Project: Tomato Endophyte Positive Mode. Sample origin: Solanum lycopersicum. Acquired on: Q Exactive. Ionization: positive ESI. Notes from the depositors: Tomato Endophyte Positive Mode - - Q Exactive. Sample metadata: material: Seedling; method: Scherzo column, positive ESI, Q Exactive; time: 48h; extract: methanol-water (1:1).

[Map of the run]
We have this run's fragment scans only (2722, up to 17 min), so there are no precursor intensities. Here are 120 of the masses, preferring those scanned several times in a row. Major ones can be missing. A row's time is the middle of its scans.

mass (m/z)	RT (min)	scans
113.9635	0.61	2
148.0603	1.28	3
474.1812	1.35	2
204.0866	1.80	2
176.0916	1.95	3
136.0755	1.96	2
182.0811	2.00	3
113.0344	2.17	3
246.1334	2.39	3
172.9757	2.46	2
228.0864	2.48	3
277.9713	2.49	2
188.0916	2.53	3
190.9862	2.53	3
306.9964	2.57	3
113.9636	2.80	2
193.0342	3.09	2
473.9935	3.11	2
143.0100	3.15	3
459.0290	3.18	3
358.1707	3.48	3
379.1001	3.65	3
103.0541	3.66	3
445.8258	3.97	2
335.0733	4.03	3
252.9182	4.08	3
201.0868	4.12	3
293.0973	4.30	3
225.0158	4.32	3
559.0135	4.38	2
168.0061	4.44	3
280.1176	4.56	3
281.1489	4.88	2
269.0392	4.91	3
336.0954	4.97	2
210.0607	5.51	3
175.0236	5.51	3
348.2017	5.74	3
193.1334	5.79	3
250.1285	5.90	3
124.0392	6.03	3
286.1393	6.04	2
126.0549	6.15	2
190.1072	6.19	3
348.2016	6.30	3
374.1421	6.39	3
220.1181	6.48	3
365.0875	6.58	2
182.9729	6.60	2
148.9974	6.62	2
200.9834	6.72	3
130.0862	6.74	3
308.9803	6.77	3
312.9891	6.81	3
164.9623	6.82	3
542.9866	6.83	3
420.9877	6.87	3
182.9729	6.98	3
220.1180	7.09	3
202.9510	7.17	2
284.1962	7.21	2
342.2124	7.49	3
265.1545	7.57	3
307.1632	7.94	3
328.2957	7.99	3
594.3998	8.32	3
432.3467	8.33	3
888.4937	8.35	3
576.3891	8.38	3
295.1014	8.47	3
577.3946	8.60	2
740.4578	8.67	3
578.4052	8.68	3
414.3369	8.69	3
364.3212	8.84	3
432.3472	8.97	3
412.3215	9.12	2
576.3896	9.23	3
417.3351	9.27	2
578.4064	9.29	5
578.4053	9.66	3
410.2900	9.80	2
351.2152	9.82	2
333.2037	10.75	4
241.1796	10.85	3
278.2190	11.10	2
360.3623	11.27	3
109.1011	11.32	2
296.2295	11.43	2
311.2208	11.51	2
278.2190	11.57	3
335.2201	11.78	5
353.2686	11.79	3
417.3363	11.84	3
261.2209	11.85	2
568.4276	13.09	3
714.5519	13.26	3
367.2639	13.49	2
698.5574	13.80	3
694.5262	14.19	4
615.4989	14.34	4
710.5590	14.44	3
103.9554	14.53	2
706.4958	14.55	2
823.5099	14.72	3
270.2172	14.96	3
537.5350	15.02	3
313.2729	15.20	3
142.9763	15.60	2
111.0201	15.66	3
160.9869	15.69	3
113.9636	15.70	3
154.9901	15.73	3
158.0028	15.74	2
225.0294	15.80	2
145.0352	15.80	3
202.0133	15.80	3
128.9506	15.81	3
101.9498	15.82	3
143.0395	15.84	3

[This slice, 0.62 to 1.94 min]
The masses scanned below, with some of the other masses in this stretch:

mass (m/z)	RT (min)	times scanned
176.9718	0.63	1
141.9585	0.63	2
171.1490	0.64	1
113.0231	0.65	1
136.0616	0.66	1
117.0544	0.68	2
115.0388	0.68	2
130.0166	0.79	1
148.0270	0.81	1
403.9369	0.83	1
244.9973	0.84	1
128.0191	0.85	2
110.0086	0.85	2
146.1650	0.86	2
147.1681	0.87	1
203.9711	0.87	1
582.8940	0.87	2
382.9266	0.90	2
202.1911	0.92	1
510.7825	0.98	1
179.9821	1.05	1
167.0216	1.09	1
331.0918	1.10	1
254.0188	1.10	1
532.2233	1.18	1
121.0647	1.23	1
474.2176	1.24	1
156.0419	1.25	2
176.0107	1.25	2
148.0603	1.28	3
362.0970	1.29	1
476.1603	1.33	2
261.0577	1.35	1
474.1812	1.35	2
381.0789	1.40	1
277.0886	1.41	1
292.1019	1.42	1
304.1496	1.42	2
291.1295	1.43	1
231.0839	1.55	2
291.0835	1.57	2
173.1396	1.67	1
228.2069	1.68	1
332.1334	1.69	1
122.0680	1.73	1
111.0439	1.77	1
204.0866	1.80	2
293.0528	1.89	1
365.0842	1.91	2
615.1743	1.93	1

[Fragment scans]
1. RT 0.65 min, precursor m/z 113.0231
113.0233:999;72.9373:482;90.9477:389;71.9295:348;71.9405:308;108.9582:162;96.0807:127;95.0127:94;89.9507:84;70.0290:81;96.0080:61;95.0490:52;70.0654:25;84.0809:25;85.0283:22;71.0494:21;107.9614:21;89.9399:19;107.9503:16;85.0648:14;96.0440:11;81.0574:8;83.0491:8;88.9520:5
C5H5O3+; most likely C5H4O3 as [M+H]+. No structure assigned. Some main peaks are unassigned, so the spectrum may be mixed.

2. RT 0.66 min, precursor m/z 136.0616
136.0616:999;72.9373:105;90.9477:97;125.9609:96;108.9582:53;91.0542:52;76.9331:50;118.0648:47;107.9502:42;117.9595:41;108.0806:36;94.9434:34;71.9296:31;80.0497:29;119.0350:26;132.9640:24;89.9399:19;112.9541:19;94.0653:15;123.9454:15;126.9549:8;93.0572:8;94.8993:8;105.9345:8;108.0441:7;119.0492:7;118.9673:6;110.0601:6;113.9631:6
Best ion formula, uncertain: C5H6N5+.

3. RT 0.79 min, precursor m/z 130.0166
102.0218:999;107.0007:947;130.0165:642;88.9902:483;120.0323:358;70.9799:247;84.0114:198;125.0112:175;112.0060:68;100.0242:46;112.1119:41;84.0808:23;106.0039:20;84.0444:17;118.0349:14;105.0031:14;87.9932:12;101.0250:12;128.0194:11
Neutral losses: CO to 102.0218, CH2O2 to 84.0114. No confident formula. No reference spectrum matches.

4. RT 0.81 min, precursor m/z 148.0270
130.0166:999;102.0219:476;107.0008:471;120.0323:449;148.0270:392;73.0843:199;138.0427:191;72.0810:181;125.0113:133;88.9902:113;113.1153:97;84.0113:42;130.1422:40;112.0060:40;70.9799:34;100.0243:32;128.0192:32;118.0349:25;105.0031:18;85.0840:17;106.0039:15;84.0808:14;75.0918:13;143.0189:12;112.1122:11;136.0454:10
Neutral losses: H2O to 130.0166, CO to 120.0323, CH2O2 to 102.0219. No confident formula. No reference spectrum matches.

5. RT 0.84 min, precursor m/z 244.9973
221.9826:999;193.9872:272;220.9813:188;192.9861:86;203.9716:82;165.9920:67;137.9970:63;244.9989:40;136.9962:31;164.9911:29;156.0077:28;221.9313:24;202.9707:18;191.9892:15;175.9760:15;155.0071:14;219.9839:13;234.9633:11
Reads as inorganic or metal-containing ion. (p = 0.80)

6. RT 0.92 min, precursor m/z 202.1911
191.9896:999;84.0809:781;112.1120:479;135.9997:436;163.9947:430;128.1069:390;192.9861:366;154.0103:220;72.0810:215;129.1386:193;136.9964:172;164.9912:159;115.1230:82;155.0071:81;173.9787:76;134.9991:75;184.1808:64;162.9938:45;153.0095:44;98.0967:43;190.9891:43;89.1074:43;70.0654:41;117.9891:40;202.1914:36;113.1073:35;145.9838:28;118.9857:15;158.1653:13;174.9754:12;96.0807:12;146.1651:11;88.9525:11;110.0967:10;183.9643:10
Best ion formula, uncertain: C10H24N3O+. This spectrum alone may not be enough to confirm it. Some main peaks are unassigned, so the spectrum may be mixed.

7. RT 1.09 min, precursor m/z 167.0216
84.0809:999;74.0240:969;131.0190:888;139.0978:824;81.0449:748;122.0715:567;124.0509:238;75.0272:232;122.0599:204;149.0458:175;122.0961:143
Best ion formula, uncertain: C5H8KN2O2+. This ion alone may not settle the call.

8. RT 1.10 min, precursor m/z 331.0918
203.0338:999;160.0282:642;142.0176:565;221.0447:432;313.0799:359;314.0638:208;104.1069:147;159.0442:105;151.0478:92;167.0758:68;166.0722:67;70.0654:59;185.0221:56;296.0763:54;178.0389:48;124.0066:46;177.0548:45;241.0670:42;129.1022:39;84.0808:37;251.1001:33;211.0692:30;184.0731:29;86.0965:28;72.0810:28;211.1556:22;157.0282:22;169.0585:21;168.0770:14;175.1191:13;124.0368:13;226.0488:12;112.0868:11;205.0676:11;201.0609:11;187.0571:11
Likely calcium adduct ion: CaC10H19N4O6+. (p = 0.59)

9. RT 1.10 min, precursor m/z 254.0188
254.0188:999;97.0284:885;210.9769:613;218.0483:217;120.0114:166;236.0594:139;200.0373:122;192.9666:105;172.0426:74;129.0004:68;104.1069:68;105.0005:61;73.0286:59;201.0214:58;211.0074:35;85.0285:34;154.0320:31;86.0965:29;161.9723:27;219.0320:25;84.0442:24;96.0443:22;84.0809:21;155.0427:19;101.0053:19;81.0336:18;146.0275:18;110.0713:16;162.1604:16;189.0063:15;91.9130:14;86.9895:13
Tentatively glycerol-3-phosphoethanolamine, NCCOP(=O)(O)OCC(O)CO (C5H14NO6P, [M+K]+). This ion alone may not settle the call. (p = 0.69).
Fragment ions:
- 73.0286: C3H5O2+
- 97.0284: C5H5O2+
- 192.9666: C3H7KO5P+ loss of C2H7NO
- 210.9769: C3H9KO6P+ loss of C2H5N
- 254.0188: precursor

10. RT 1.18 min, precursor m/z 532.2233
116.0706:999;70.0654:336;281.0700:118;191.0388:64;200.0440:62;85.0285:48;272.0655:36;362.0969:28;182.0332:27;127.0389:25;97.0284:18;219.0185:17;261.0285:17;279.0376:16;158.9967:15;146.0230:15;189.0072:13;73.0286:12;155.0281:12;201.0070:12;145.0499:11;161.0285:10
Low-mass fragments fit 116.0706 C5H10NO2+, 70.0654 C4H8N+. Possible markers: 70.0654 (proline immonium). No confident formula. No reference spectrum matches.

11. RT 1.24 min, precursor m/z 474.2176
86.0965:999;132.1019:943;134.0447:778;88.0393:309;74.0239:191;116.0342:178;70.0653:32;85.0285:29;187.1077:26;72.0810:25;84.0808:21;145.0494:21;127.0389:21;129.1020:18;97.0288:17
Low-mass fragments fit 132.1019 C6H14NO2+, 116.0342 C4H6NO3+, 88.0393 C3H6NO2+, 86.0965 C5H12N+, 74.0239 C2H4NO2+. Possible markers: 86.0965 (leucine or isoleucine immonium). No confident formula. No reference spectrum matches.

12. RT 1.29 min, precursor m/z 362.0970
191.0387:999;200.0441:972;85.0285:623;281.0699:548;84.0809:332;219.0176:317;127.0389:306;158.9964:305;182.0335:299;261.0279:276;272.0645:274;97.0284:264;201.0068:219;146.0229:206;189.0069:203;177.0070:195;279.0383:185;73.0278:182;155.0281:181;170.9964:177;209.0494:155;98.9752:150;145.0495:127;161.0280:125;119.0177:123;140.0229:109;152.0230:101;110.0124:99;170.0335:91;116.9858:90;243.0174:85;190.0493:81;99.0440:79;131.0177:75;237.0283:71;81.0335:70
Neutral losses: C6H10O5 to 200.0441, C6H12O6 to 182.0335. Low-mass fragments fit 127.0389 C6H7O3+, 99.0440 C5H7O2+, 97.0284 C5H5O2+, 85.0285 C4H5O2+, 84.0809 C5H10N+, 81.0335 C5H5O+, 73.0278 C3H5O2+. Possible markers: 84.0809 (lysine or pipecolate immonium). No confident formula. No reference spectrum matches.

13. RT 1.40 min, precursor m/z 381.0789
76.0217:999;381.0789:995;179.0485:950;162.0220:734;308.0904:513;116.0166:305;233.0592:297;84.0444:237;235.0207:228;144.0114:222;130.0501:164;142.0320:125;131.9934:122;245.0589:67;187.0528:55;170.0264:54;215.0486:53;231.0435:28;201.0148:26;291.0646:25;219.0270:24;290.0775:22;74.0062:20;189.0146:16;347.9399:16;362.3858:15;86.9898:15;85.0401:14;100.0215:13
Neutral losses: C6H10O4 to 235.0207. Low-mass fragments fit 130.0501 C5H8NO3+, 84.0444 C4H6NO+. Possible markers: 84.0444 (glutamate or glutamine fragment). No confident formula. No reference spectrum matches.

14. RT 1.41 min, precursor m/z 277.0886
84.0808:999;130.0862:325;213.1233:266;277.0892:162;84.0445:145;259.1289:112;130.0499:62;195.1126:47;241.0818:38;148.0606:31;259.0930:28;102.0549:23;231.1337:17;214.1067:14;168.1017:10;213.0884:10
No confident formula. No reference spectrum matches.

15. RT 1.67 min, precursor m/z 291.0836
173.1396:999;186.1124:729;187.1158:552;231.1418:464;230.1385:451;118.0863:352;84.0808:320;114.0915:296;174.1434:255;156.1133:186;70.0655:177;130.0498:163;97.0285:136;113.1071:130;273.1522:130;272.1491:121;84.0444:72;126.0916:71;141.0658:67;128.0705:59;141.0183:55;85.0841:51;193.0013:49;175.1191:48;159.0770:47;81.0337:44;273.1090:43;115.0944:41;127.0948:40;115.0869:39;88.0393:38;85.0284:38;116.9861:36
Low-mass fragments fit 156.1133 C7H14N3O+, 141.0658 C6H9N2O2+, 141.0183 C6H5O4+, 130.0498 C5H8NO3+, 128.0705 C6H10NO2+, 126.0916 C7H12NO+, 118.0863 C5H12NO2+, 114.0915 C6H12NO+, 113.1071 C6H13N2+, 97.0285 C5H5O2+, 84.0808 C5H10N+, 84.0444 C4H6NO+, 70.0655 C4H8N+. Possible markers: 84.0808 (lysine or pipecolate immonium), 70.0655 (proline immonium). No confident formula. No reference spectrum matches.

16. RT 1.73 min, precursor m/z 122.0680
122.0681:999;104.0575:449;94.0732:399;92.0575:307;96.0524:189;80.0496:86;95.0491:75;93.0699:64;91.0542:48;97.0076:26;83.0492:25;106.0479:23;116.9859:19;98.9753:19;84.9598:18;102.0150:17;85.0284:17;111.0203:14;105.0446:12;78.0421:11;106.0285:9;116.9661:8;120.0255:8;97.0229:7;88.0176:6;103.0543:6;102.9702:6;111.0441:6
The ion is C8H9O+. What was isolated is the M+1 isotope of that ion.

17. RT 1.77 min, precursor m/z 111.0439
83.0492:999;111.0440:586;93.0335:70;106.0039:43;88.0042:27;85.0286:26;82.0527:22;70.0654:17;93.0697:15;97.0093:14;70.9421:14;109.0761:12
C6H7O2+; most likely C6H6O2 as [M+H]+. No structure assigned. (p = 0.82).
Fragment ions:
- 83.0492: C5H7O+ loss of CO
- 93.0335: C6H5O+ loss of H2O
- 111.0440: precursor
Chance of each structure for C6H6O2 [M+H]+:
- Hydroquinone, Oc1ccc(O)cc1 9%
- Resorcinol, Oc1cccc(O)c1 6%
- Catechol, Oc1ccccc1O 6%
- 5-Methylfurfural, Cc1ccc(C=O)o1 4%
- something else 75%

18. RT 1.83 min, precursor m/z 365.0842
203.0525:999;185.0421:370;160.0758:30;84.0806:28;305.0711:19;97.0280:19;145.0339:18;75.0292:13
[M+Na]+ of C15H18O9; a weak lead is Caffeic acid hexoside, O=C(C=Cc1ccc(O)c(O)c1)OC1OC(CO)C(O)C(O)C1O or something close to it. (p = 0.56).
Fragment ions:
- 185.0421: C6H10NaO5+
- 203.0525: C6H12NaO6+
Chance of each structure for C15H18O9 [M+Na]+:
- Caffeic acid hexoside, O=C(C=Cc1ccc(O)c(O)c1)OC1OC(CO)C(O)C(O)C1O 9%
- O=CC(OC(=O)C=Cc1ccc(O)c(O)c1)C(O)C(O)C(O)CO 4%
- something else 87%

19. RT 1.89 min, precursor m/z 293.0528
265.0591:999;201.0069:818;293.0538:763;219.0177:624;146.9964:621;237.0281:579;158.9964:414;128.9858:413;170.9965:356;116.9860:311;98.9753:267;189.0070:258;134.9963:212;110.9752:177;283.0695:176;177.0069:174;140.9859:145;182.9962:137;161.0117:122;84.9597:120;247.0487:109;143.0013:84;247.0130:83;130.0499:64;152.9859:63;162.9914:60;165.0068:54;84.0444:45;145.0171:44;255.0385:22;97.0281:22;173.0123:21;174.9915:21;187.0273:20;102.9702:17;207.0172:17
Likely calcium adduct ion: CaC9H17O8+. (p = 0.96)

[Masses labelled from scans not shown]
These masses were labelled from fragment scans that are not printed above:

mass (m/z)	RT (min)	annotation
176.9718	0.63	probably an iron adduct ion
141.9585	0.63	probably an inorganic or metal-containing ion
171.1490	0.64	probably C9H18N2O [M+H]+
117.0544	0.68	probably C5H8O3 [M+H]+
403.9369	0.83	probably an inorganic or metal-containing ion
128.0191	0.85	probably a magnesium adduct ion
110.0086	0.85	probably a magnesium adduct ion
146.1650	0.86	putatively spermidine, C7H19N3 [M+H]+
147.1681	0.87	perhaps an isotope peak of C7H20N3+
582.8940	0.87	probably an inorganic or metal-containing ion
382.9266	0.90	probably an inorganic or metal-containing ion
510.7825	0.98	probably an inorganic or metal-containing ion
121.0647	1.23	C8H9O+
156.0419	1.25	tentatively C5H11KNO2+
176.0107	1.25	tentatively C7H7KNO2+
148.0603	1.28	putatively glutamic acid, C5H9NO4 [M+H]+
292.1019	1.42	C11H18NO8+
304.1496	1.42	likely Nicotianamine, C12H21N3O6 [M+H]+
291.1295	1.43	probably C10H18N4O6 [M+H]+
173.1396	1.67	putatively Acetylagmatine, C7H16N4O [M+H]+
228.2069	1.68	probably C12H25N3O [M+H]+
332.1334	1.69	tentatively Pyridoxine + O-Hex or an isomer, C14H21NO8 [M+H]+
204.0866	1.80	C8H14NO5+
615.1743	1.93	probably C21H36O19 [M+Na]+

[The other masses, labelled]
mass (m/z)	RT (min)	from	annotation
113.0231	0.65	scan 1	probably C5H4O3 [M+H]+ (the spectrum may be mixed)
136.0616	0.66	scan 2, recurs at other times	tentatively C5H6N5+ (perhaps background, or a peak's tail)
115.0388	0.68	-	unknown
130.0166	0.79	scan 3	unknown
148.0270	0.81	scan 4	unknown
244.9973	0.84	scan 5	probably an inorganic or metal-containing ion
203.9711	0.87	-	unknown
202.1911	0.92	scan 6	tentatively C10H24N3O+ (the spectrum may be mixed)
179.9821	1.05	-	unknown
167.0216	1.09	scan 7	tentatively C5H8KN2O2+
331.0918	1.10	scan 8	probably a calcium adduct ion
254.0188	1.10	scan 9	tentatively glycerol-3-phosphoethanolamine, C5H14NO6P [M+K]+
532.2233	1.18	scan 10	unknown
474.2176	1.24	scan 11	unknown
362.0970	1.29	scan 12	unknown
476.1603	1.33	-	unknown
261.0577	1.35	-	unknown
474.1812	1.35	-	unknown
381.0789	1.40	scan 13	unknown
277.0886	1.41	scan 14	unknown
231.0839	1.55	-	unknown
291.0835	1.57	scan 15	unknown
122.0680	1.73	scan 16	perhaps an isotope peak of C8H9O+
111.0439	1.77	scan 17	probably C6H6O2 [M+H]+
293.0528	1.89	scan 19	probably a calcium adduct ion
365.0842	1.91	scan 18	tentatively Caffeic acid hexoside or an isomer, C15H18O9 [M+Na]+